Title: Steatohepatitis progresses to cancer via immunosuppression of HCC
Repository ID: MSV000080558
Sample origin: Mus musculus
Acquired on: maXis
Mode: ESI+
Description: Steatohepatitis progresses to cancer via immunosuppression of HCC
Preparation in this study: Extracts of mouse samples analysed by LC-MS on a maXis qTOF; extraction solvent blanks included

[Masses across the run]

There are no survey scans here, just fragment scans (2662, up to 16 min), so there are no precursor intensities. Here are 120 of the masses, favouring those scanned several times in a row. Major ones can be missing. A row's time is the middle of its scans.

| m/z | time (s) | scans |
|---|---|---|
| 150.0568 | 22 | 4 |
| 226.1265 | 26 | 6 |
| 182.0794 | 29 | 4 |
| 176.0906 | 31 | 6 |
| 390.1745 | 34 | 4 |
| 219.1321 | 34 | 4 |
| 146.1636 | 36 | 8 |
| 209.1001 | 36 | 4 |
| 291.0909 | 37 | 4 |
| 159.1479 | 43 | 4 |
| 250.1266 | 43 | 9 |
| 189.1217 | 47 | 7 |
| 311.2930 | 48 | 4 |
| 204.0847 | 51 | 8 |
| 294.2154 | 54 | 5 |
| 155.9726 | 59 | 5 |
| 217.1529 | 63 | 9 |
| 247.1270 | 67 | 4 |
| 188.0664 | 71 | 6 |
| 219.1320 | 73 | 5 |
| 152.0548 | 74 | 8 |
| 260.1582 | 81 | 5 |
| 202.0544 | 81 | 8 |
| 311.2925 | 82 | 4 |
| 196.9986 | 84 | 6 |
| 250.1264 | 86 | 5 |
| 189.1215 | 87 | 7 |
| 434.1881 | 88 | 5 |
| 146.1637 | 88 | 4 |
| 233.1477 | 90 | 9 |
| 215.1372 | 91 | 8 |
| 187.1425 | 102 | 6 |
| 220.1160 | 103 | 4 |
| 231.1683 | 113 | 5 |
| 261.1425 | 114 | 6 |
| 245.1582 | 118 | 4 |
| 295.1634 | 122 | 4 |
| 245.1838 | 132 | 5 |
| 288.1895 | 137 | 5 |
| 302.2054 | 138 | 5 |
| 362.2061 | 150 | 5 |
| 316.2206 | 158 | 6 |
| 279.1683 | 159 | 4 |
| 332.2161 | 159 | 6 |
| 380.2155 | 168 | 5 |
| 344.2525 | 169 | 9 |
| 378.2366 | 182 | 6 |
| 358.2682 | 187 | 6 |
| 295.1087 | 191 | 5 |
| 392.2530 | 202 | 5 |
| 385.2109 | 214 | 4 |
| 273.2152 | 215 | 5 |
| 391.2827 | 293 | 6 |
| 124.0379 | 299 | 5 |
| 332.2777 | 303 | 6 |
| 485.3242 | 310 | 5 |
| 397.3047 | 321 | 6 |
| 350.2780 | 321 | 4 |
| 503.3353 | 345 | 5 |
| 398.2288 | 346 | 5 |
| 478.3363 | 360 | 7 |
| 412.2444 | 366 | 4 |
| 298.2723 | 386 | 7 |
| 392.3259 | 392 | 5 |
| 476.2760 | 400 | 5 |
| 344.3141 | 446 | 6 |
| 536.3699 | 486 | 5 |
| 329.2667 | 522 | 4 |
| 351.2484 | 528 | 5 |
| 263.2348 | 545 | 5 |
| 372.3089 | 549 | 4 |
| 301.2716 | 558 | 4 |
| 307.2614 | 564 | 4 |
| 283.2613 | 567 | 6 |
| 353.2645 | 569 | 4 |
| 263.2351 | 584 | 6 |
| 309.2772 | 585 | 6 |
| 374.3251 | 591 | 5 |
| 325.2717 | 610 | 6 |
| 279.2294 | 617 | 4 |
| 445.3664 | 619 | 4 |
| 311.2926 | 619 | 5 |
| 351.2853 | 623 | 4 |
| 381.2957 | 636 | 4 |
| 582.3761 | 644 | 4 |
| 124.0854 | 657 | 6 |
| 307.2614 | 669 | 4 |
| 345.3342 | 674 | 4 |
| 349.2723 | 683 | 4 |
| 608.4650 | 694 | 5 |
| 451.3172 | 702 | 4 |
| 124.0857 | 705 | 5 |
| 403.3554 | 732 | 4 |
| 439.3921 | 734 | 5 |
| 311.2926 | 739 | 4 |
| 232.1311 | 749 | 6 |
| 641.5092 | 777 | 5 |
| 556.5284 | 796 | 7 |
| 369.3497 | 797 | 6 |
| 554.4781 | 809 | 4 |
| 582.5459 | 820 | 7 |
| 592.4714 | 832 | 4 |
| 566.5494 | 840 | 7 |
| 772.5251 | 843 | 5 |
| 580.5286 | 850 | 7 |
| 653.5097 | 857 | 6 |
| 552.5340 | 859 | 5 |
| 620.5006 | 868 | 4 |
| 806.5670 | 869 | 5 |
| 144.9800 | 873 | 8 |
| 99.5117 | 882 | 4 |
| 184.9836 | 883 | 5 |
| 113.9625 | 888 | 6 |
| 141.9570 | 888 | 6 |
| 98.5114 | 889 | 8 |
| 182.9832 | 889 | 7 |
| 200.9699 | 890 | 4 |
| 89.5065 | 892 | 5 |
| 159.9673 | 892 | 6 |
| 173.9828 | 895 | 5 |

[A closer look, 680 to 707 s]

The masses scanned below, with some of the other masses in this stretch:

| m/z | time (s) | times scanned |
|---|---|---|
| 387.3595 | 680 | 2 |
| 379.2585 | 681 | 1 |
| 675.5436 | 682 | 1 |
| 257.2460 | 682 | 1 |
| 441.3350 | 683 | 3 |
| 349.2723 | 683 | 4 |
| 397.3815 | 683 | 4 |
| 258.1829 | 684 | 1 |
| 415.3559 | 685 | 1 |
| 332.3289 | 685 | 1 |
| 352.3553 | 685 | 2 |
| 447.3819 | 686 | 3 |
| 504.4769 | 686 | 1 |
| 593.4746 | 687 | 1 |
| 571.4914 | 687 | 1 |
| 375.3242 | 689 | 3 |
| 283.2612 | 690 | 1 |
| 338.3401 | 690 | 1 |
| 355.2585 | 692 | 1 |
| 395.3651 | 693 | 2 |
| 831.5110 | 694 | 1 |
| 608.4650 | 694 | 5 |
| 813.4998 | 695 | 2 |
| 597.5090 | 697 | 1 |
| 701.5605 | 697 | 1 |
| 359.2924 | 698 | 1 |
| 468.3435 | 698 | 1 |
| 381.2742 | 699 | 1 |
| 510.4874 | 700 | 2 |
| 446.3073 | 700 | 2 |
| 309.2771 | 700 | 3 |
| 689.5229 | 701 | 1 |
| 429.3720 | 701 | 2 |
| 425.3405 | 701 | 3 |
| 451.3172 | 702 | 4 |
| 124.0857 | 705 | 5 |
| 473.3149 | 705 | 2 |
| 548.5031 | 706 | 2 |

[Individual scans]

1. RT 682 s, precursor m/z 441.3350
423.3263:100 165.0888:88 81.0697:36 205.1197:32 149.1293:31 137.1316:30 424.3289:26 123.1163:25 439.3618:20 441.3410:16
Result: Likely formula C29H44O3 ([M+H]+, ion C29H45O3+).
Assigned peaks: m/z 81.0697 C6H9+; m/z 123.1163 C9H15+; m/z 137.1316 C10H17+; m/z 165.0888 C10H13O2+; m/z 205.1197 C13H17O2+; m/z 423.3263 C29H43O2+ loss of H2O
Structure candidates for C29H44O3 [M+H]+, most likely first: Vatiquinone, CC(C)=CCCC(C)=CCCC(C)=CCCC(C)(O)CCC1=C(C)C(=O)C(C)=C(C)C1=O (0.34); 13'-hydroxy-alpha-tocotrienol, CC(=CCCC(C)=CCCC(C)=CCCC1(C)CCc2c(C)c(O)c(C)c(C)c2O1)CO (0.06); something else (0.60)

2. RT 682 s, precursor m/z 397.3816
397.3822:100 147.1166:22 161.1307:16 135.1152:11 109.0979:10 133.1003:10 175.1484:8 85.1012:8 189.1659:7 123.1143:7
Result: Best ion formula, uncertain: C29H49+.
Assigned peaks: m/z 85.1012 C6H13+; m/z 123.1143 C9H15+; m/z 133.1003 C10H13+; m/z 135.1152 C10H15+; m/z 147.1166 C11H15+; m/z 161.1307 C12H17+; m/z 175.1484 C13H19+; m/z 397.3822 precursor

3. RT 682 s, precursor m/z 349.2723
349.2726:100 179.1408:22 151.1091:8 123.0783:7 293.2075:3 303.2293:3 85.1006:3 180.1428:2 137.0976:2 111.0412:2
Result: Best ion formula, uncertain: C22H37O3+. A better scan would help confirm this.
Assigned peaks: m/z 85.1006 C6H13+; m/z 123.0783 C8H11O+; m/z 151.1091 C10H15O+; m/z 179.1408 C12H19O+; m/z 293.2075 C18H29O3+ loss of C4H8; m/z 303.2293 C20H31O2+ loss of C2H6O; m/z 349.2726 precursor

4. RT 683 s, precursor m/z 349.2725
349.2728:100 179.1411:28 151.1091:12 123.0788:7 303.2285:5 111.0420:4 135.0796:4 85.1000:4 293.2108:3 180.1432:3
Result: Best ion formula, uncertain: C22H37O3+.
Assigned peaks: m/z 85.1000 C6H13+; m/z 111.0420 C6H7O2+; m/z 123.0788 C8H11O+; m/z 135.0796 C9H11O+; m/z 151.1091 C10H15O+; m/z 179.1411 C12H19O+; m/z 293.2108 C18H29O3+ loss of C4H8; m/z 303.2285 C20H31O2+ loss of C2H6O; m/z 349.2728 precursor
Structure candidates for C22H36O3 [M+H]+, most likely first: 13-(5-pentylfuran-2-yl)tridec-8-enoic acid, CCCCCc1ccc(CCCCC=CCCCCCCC(=O)O)o1 (0.05); CCCC=Cc1oc(CCCCCCCCCCC(=O)O)c(C)c1C (0.03); 12,15-Epoxy-13,14-dimethyleicosa-10,12,14-trienoic acid, CCCCCc1oc(C=CCCCCCCCCC(=O)O)c(C)c1C (0.03); something else (0.89)

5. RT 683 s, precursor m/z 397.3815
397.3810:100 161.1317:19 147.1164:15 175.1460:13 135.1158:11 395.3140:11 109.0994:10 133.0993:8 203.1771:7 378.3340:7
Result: Best ion formula, uncertain: C29H49+.
Assigned peaks: m/z 109.0994 C8H13+; m/z 133.0993 C10H13+; m/z 135.1158 C10H15+; m/z 147.1164 C11H15+; m/z 161.1317 C12H17+; m/z 175.1460 C13H19+; m/z 203.1771 C15H23+; m/z 397.3810 precursor

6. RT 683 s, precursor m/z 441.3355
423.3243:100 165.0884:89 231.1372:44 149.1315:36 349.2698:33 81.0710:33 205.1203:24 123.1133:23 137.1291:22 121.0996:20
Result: Likely formula C29H44O3 ([M+H]+, ion C29H45O3+). Class: Prenol lipids.
Assigned peaks: m/z 121.0996 C9H13+; m/z 149.1315 C11H17+; m/z 165.0884 C10H13O2+; m/z 205.1203 C13H17O2+; m/z 231.1372 C15H19O2+; m/z 349.2698 C22H37O3+ loss of C7H8; m/z 423.3243 C29H43O2+ loss of H2O
Structure candidates for C29H44O3 [M+H]+, most likely first: Vatiquinone, CC(C)=CCCC(C)=CCCC(C)=CCCC(C)(O)CCC1=C(C)C(=O)C(C)=C(C)C1=O (0.34); 13'-hydroxy-alpha-tocotrienol, CC(=CCCC(C)=CCCC(C)=CCCC1(C)CCc2c(C)c(O)c(C)c(C)c2O1)CO (0.06); something else (0.60)

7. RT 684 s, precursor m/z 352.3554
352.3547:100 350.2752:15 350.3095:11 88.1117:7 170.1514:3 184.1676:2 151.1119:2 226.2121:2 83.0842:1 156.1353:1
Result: Best ion formula, uncertain: C23H46NO+.

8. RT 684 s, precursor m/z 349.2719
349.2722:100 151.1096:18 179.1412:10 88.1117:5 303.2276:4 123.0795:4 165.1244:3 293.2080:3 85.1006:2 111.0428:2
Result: Likely formula C22H36O3 ([M+H]+, ion C22H37O3+).
Assigned peaks: m/z 85.1006 C6H13+; m/z 111.0428 C6H7O2+; m/z 123.0795 C8H11O+; m/z 151.1096 C10H15O+; m/z 165.1244 C11H17O+; m/z 179.1412 C12H19O+; m/z 293.2080 C18H29O3+ loss of C4H8; m/z 303.2276 C20H31O2+ loss of C2H6O; m/z 349.2722 precursor

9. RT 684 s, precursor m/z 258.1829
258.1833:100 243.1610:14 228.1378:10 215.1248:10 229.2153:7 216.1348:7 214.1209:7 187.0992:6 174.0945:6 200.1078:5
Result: Neutral losses: C3H6 to 216.1348. No confident formula. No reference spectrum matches.

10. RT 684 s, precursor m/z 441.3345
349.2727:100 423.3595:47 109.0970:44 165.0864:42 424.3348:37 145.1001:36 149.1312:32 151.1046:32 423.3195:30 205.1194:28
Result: Likely formula C29H44O3 ([M+H]+, ion C29H45O3+).

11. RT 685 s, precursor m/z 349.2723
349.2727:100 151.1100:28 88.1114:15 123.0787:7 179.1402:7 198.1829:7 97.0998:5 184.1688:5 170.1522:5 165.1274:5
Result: Best ion formula, uncertain: C22H37O3+.
Assigned peaks: m/z 97.0998 C7H13+; m/z 123.0787 C8H11O+; m/z 151.1100 C10H15O+; m/z 165.1274 C11H17O+; m/z 179.1402 C12H19O+; m/z 349.2727 precursor
Structure candidates for C22H36O3 [M+H]+, most likely first: 13-(5-pentylfuran-2-yl)tridec-8-enoic acid, CCCCCc1ccc(CCCCC=CCCCCCCC(=O)O)o1 (0.15); something else (0.85)

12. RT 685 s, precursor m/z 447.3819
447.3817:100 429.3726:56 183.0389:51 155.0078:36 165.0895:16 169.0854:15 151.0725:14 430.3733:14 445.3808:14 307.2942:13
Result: Likely formula C29H50O3 ([M+H]+, ion C29H51O3+).
Assigned peaks: m/z 151.0725 C9H11O2+; m/z 165.0895 C10H13O2+; m/z 169.0854 C9H13O3+; m/z 307.2942 C21H39O+; m/z 429.3726 C29H49O2+ loss of H2O; m/z 447.3817 precursor
Structure candidates for C29H50O3 [M+H]+, most likely first: Tocopherylquinone, CC1=C(C)C(=O)C(CCC(C)(O)CCCC(C)CCCC(C)CCCC(C)C)=C(C)C1=O (0.47); CCCCCCCCCCCCCCCCC(C)(O)CCC1=C(C)C(=O)C(C)=C(C)C1=O (0.11); something else (0.42)

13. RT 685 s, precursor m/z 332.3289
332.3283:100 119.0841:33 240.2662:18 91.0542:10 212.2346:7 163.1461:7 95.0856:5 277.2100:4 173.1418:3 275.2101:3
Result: Best ion formula, uncertain: C23H42N+.
Assigned peaks: m/z 91.0542 C7H7+; m/z 95.0856 C7H11+; m/z 119.0841 C9H11+; m/z 163.1461 C12H19+; m/z 212.2346 C14H30N+; m/z 240.2662 C16H34N+ loss of C7H8; m/z 332.3283 precursor

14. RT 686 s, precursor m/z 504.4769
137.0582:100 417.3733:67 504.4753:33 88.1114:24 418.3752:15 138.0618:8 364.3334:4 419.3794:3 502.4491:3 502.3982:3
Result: Candidate ion formulas, none certain: C33H62NO2+ 0.69. Assuming C33H62NO2+: fragments: 417.3733 C28H49O2+, 137.0582 C8H9O2+, 88.1114 C5H14N+. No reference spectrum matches.

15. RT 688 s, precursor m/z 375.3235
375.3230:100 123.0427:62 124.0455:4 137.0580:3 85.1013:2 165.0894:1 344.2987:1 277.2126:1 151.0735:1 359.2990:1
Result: Ion formula C25H43O2+; adduct and structure open.
Assigned peaks: m/z 123.0427 C7H7O2+; m/z 137.0580 C8H9O2+; m/z 375.3230 precursor
Structure candidates for C25H42O2 [M+H]+, most likely first: 2-nonadec-1-enylbenzene-1,3-diol, CCCCCCCCCCCCCCCCCC=Cc1c(O)cccc1O (0.12); 2-nonadecylcyclohexa-2,5-diene-1,4-dione, CCCCCCCCCCCCCCCCCCCC1=CC(=O)C=CC1=O (0.03); something else (0.85)

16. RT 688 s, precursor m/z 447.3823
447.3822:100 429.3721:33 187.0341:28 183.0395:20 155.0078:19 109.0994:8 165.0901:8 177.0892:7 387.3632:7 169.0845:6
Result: Likely formula C29H50O3 ([M+H]+, ion C29H51O3+).
Assigned peaks: m/z 109.0994 C8H13+; m/z 165.0901 C10H13O2+; m/z 169.0845 C9H13O3+; m/z 177.0892 C11H13O2+; m/z 387.3632 C27H47O+ loss of C2H4O2; m/z 429.3721 C29H49O2+ loss of H2O; m/z 447.3822 precursor
Structure candidates for C29H50O3 [M+H]+, most likely first: Tocopherylquinone, CC1=C(C)C(=O)C(CCC(C)(O)CCCC(C)CCCC(C)CCCC(C)C)=C(C)C1=O (0.47); CCCCCCCCCCCCCCCCC(C)(O)CCC1=C(C)C(=O)C(C)=C(C)C1=O (0.13); CC1=C(C)C(=O)C(CCC(C)CCCC(C)CCCC(C)CCCC(C)(C)O)=C(C)C1=O (0.05); something else (0.35)

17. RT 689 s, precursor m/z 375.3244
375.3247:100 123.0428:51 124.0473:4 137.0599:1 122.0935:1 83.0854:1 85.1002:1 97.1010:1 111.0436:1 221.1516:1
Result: Ion formula C25H43O2+; adduct and structure open.
Assigned peaks: m/z 123.0428 C7H7O2+; m/z 375.3247 precursor
Structure candidates for C25H42O2 [M+H]+, most likely first: 2-nonadec-1-enylbenzene-1,3-diol, CCCCCCCCCCCCCCCCCC=Cc1c(O)cccc1O (0.12); 2-nonadecylcyclohexa-2,5-diene-1,4-dione, CCCCCCCCCCCCCCCCCCCC1=CC(=O)C=CC1=O (0.03); something else (0.85)

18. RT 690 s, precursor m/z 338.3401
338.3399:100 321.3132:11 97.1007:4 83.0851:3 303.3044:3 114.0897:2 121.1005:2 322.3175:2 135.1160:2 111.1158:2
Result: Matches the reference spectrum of FA 22:1 amide: C22H43NO, ion [M+H]+.
Assigned peaks: m/z 83.0851 C6H11+; m/z 97.1007 C7H13+; m/z 111.1158 C8H15+; m/z 114.0897 C6H12NO+; m/z 121.1005 C9H13+; m/z 135.1160 C10H15+; m/z 303.3044 C22H39+ loss of H2O + NH3; m/z 321.3132 C22H41O+ loss of NH3; m/z 338.3399 precursor

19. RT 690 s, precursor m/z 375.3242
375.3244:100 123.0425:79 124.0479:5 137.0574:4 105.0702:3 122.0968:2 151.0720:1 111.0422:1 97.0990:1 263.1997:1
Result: Likely formula C25H42O2 ([M+H]+, ion C25H43O2+).
Assigned peaks: m/z 123.0425 C7H7O2+; m/z 137.0574 C8H9O2+; m/z 375.3244 precursor
Structure candidates for C25H42O2 [M+H]+, most likely first: 2-nonadecylcyclohexa-2,5-diene-1,4-dione, CCCCCCCCCCCCCCCCCCCC1=CC(=O)C=CC1=O (0.29); 2-nonadec-1-enylbenzene-1,3-diol, CCCCCCCCCCCCCCCCCC=Cc1c(O)cccc1O (0.19); 2-(4,8,12-trimethyltridecyl)-3,4-dihydro-2H-chromen-6-ol, CC(C)CCCC(C)CCCC(C)CCCC1CCc2cc(O)ccc2O1 (0.04); something else (0.48)

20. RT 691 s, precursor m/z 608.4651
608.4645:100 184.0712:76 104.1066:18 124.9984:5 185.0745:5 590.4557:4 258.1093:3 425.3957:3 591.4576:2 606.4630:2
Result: Lipid: LPC 24:0 (C32H66NO7P, [M+H]+).
Assigned peaks: m/z 104.1066 C5H14NO+; m/z 124.9984 C2H6O4P+; m/z 184.0712 C5H15NO4P+; m/z 590.4557 C32H65NO6P+ loss of H2O; m/z 608.4645 precursor

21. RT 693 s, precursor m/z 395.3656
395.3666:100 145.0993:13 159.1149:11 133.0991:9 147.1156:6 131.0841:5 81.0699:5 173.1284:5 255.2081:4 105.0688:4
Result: By mass alone: 81.0699 C6H9+. No confident formula. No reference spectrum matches.

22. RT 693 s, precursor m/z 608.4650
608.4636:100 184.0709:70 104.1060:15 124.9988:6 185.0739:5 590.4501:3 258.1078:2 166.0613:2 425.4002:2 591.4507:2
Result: Level 3: LPC 24:0 | C32H66NO7P | [M+H]+.
Assigned peaks: m/z 104.1060 C5H14NO+; m/z 124.9988 C2H6O4P+; m/z 184.0709 C5H15NO4P+; m/z 590.4501 C32H65NO6P+ loss of H2O; m/z 608.4636 precursor

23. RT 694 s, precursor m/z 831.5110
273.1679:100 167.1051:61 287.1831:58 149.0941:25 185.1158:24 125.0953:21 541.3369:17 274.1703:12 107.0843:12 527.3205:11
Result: Best ion formula, uncertain: C43H75O15+. This ion alone may not settle the call.
Assigned peaks: m/z 107.0843 C8H11+; m/z 125.0953 C8H13O+; m/z 149.0941 C10H13O+; m/z 167.1051 C10H15O2+; m/z 185.1158 C10H17O3+; m/z 273.1679 C14H25O5+; m/z 287.1831 C15H27O5+; m/z 527.3205 C28H47O9+; m/z 541.3369 C29H49O9+

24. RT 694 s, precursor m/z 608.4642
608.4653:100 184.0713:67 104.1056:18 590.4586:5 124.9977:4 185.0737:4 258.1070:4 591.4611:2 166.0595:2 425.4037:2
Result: Lipid: LPC 24:0 (C32H66NO7P, [M+H]+).
Assigned peaks: m/z 104.1056 C5H14NO+; m/z 124.9977 C2H6O4P+; m/z 184.0713 C5H15NO4P+; m/z 258.1070 C8H21NO6P+; m/z 608.4653 precursor

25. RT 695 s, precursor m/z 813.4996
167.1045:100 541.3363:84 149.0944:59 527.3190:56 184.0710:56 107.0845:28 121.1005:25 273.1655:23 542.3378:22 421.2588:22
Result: By mass alone: 121.1005 C9H13+. No confident formula. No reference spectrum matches.

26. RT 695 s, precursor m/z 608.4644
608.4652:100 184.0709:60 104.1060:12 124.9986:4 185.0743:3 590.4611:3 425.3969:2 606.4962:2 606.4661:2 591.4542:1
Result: [M+H]+ of LPC 24:0, C32H66NO7P (rule-based lipid annotation). Branching and the place of the chain on the backbone are not determined.
Assigned peaks: m/z 104.1060 C5H14NO+; m/z 124.9986 C2H6O4P+; m/z 184.0709 C5H15NO4P+; m/z 425.3969 C27H53O3+; m/z 608.4652 precursor

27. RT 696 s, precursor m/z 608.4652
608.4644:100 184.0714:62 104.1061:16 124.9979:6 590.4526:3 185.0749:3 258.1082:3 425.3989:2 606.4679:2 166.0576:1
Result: LPC 24:0, C32H66NO7P, [M+H]+; lysophosphatidylcholine by its class-specific fragments.
Assigned peaks: m/z 104.1061 C5H14NO+; m/z 124.9979 C2H6O4P+; m/z 184.0714 C5H15NO4P+; m/z 590.4526 C32H65NO6P+ loss of H2O; m/z 608.4644 precursor

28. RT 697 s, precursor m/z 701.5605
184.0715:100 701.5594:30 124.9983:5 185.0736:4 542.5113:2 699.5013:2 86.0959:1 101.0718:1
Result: Likely formula C39H77N2O6P ([M+H]+, ion C39H78N2O6P+).
Assigned peaks: m/z 184.0715 C5H15NO4P+; m/z 701.5594 precursor

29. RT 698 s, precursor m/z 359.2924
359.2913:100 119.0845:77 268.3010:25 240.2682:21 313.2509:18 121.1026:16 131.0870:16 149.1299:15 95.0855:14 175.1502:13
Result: Best ion formula, uncertain: C24H39O2+.
Assigned peaks: m/z 95.0855 C7H11+; m/z 119.0845 C9H11+; m/z 149.1299 C11H17+; m/z 313.2509 C22H33O+ loss of C2H6O; m/z 359.2913 precursor

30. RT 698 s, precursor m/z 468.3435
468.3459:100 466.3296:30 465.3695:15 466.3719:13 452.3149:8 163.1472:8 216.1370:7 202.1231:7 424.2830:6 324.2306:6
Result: Best ion formula, uncertain: C23H51NO6P+. This ion alone may not settle the call.

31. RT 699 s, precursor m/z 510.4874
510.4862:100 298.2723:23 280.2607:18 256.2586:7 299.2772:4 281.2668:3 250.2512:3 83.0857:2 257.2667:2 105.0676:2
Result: Likely formula C32H63NO3 ([M+H]+, ion C32H64NO3+).
Assigned peaks: m/z 83.0857 C6H11+; m/z 105.0676 C8H9+; m/z 250.2512 C17H32N+; m/z 256.2586 C16H34NO+; m/z 280.2607 C18H34NO+; m/z 298.2723 C18H36NO2+; m/z 510.4862 precursor

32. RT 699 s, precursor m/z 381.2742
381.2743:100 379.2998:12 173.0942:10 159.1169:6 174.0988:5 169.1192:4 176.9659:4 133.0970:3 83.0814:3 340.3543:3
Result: Best ion formula, uncertain: C24H38NaO2+. This ion alone may not settle the call.

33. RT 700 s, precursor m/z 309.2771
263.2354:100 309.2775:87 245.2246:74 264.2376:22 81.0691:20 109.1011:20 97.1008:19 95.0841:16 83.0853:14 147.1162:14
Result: C20H36O2, seen as [M+H]+: FA 18:2 ethyl ester.
Assigned peaks: m/z 81.0691 C6H9+; m/z 83.0853 C6H11+; m/z 95.0841 C7H11+; m/z 97.1008 C7H13+; m/z 109.1011 C8H13+; m/z 147.1162 C11H15+; m/z 245.2246 C18H29+; m/z 263.2354 C18H31O+ loss of C2H6O; m/z 309.2775 precursor

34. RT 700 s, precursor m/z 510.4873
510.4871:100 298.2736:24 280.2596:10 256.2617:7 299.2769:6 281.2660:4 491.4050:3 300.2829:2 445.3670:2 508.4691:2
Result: Tentatively the lipid Cer 32:1;O2 (C32H63NO3, [M+H]+).
Assigned peaks: m/z 256.2617 C16H34NO+; m/z 280.2596 C18H34NO+; m/z 298.2736 C18H36NO2+; m/z 510.4871 precursor

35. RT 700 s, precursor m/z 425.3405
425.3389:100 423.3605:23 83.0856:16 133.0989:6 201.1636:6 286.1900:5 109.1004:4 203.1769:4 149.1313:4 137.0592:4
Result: Best ion formula, uncertain: C29H45O2+.
Assigned peaks: m/z 83.0856 C6H11+; m/z 109.1004 C8H13+; m/z 133.0989 C10H13+; m/z 137.0592 C8H9O2+; m/z 149.1313 C11H17+; m/z 201.1636 C15H21+; m/z 203.1769 C15H23+; m/z 425.3389 precursor

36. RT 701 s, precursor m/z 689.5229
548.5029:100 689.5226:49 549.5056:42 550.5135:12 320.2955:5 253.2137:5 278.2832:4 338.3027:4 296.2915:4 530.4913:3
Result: Best ion formula, uncertain: C37H74N2O7P+.
Assigned peaks: m/z 253.2137 C16H29O2+; m/z 320.2955 C21H38NO+; m/z 550.5135 C35H68NO3+; m/z 689.5226 precursor

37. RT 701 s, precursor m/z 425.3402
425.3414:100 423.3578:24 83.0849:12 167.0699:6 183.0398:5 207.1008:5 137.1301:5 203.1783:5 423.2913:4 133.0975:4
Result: By mass alone: 83.0849 C6H11+. No confident formula. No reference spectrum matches.

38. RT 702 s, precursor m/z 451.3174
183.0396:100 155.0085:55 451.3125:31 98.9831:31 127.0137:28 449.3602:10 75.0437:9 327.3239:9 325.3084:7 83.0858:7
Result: Likely formula C23H47O6P ([M+H]+, ion C23H48O6P+). A better scan would help confirm this.
Assigned peaks: m/z 75.0437 C3H7O2+; m/z 83.0858 C6H11+; m/z 98.9831 H4O4P+; m/z 127.0137 C2H8O4P+; m/z 155.0085 C3H8O5P+; m/z 183.0396 C5H12O5P+; m/z 325.3084 C21H41O2+; m/z 327.3239 C21H43O2+; m/z 451.3125 precursor
Structure candidates for C23H47O6P [M+H]+, most likely first: CCCCCCCCC=CCCCCCCCCOCC(O)COP(=O)(O)OCC (in silico) (0.10); something else (0.90)

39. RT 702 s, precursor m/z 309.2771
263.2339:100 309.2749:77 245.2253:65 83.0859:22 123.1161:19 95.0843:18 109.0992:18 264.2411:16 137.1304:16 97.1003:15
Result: C20H36O2, seen as [M+H]+: FA 18:2 ethyl ester.
Assigned peaks: m/z 83.0859 C6H11+; m/z 95.0843 C7H11+; m/z 97.1003 C7H13+; m/z 109.0992 C8H13+; m/z 123.1161 C9H15+; m/z 137.1304 C10H17+; m/z 245.2253 C18H29+; m/z 263.2339 C18H31O+ loss of C2H6O; m/z 309.2749 precursor

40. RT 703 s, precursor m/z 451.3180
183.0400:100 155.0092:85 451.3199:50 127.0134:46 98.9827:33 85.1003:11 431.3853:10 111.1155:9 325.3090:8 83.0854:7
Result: Likely formula C23H47O6P ([M+H]+, ion C23H48O6P+).
Assigned peaks: m/z 83.0854 C6H11+; m/z 85.1003 C6H13+; m/z 98.9827 H4O4P+; m/z 111.1155 C8H15+; m/z 127.0134 C2H8O4P+; m/z 155.0092 C3H8O5P+; m/z 183.0400 C5H12O5P+; m/z 325.3090 C21H41O2+; m/z 451.3199 precursor
Structure candidates for C23H47O6P [M+H]+, most likely first: CCCCCCCCC=CCCCCCCCCOCC(O)COP(=O)(O)OCC (in silico) (0.15); something else (0.85)

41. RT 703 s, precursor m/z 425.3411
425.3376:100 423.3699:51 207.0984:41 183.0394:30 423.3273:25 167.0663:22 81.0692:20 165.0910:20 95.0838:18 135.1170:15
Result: Best ion formula, uncertain: C29H45O2+. The call may need more than this one scan.

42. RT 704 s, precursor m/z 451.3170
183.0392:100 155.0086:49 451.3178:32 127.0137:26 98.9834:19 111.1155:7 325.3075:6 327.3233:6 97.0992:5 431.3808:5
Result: Likely formula C23H47O6P ([M+H]+, ion C23H48O6P+). A better scan would help confirm this.
Assigned peaks: m/z 97.0992 C7H13+; m/z 98.9834 H4O4P+; m/z 111.1155 C8H15+; m/z 127.0137 C2H8O4P+; m/z 155.0086 C3H8O5P+; m/z 183.0392 C5H12O5P+; m/z 325.3075 C21H41O2+; m/z 327.3233 C21H43O2+; m/z 451.3178 precursor
Structure candidates for C23H47O6P [M+H]+, most likely first: CCCCCCCCC=CCCCCCCCCOCC(O)COP(=O)(O)OCC (in silico) (0.10); something else (0.90)

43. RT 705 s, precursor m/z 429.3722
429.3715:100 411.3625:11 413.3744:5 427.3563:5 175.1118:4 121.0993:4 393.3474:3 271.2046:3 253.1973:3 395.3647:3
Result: Ion formula C29H49O2+; adduct and structure open. Class: Steroids and steroid derivatives.
Assigned peaks: m/z 121.0993 C9H13+; m/z 175.1118 C12H15O+; m/z 271.2046 C19H27O+; m/z 393.3474 C29H45+ loss of 2 H2O; m/z 411.3625 C29H47O+ loss of H2O; m/z 429.3715 precursor

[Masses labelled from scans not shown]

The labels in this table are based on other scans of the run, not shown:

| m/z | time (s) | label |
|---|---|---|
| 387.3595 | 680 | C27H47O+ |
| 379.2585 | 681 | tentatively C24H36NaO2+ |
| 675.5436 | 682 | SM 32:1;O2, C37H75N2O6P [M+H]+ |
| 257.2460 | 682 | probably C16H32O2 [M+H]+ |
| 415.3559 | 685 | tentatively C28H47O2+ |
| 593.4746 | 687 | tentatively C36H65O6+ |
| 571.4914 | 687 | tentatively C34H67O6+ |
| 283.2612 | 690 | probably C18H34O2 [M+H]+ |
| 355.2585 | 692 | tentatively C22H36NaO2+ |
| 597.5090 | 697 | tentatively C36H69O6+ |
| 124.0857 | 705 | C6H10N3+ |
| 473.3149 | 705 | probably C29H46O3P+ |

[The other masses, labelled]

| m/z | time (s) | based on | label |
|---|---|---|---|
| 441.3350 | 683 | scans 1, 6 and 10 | probably C29H44O3 [M+H]+ |
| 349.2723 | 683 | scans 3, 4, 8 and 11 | probably C22H36O3 [M+H]+ |
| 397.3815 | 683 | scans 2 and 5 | tentatively C29H49+ |
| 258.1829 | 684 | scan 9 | not assigned |
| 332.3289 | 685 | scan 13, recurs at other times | tentatively C23H42N+ (perhaps background, or a peak's tail) |
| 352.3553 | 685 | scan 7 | tentatively C23H46NO+ |
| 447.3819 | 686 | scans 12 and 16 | probably C29H50O3 [M+H]+ |
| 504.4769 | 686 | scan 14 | not assigned |
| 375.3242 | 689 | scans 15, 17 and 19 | probably C25H42O2 [M+H]+ |
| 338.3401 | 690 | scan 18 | putatively FA 22:1 amide, C22H43NO [M+H]+, usually a lab contaminant |
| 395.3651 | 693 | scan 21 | not assigned |
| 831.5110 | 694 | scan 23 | tentatively C43H75O15+ |
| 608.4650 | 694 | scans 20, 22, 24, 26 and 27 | LPC 24:0, C32H66NO7P [M+H]+ |
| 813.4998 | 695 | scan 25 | not assigned |
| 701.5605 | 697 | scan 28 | probably C39H77N2O6P [M+H]+ |
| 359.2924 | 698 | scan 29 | tentatively C24H39O2+ |
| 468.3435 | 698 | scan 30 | tentatively C23H51NO6P+ |
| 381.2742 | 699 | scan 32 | tentatively C24H38NaO2+ |
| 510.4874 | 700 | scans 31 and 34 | tentatively Cer 32:1;O2, C32H63NO3 [M+H]+ |
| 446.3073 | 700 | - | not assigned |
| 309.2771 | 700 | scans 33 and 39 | putatively FA 18:2 ethyl ester, C20H36O2 [M+H]+ |
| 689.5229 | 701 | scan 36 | tentatively C37H74N2O7P+ |
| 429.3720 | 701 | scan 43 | C29H49O2+ |
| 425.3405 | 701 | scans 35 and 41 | tentatively C29H45O2+ |
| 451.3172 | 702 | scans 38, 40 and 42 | probably C23H47O6P [M+H]+ |
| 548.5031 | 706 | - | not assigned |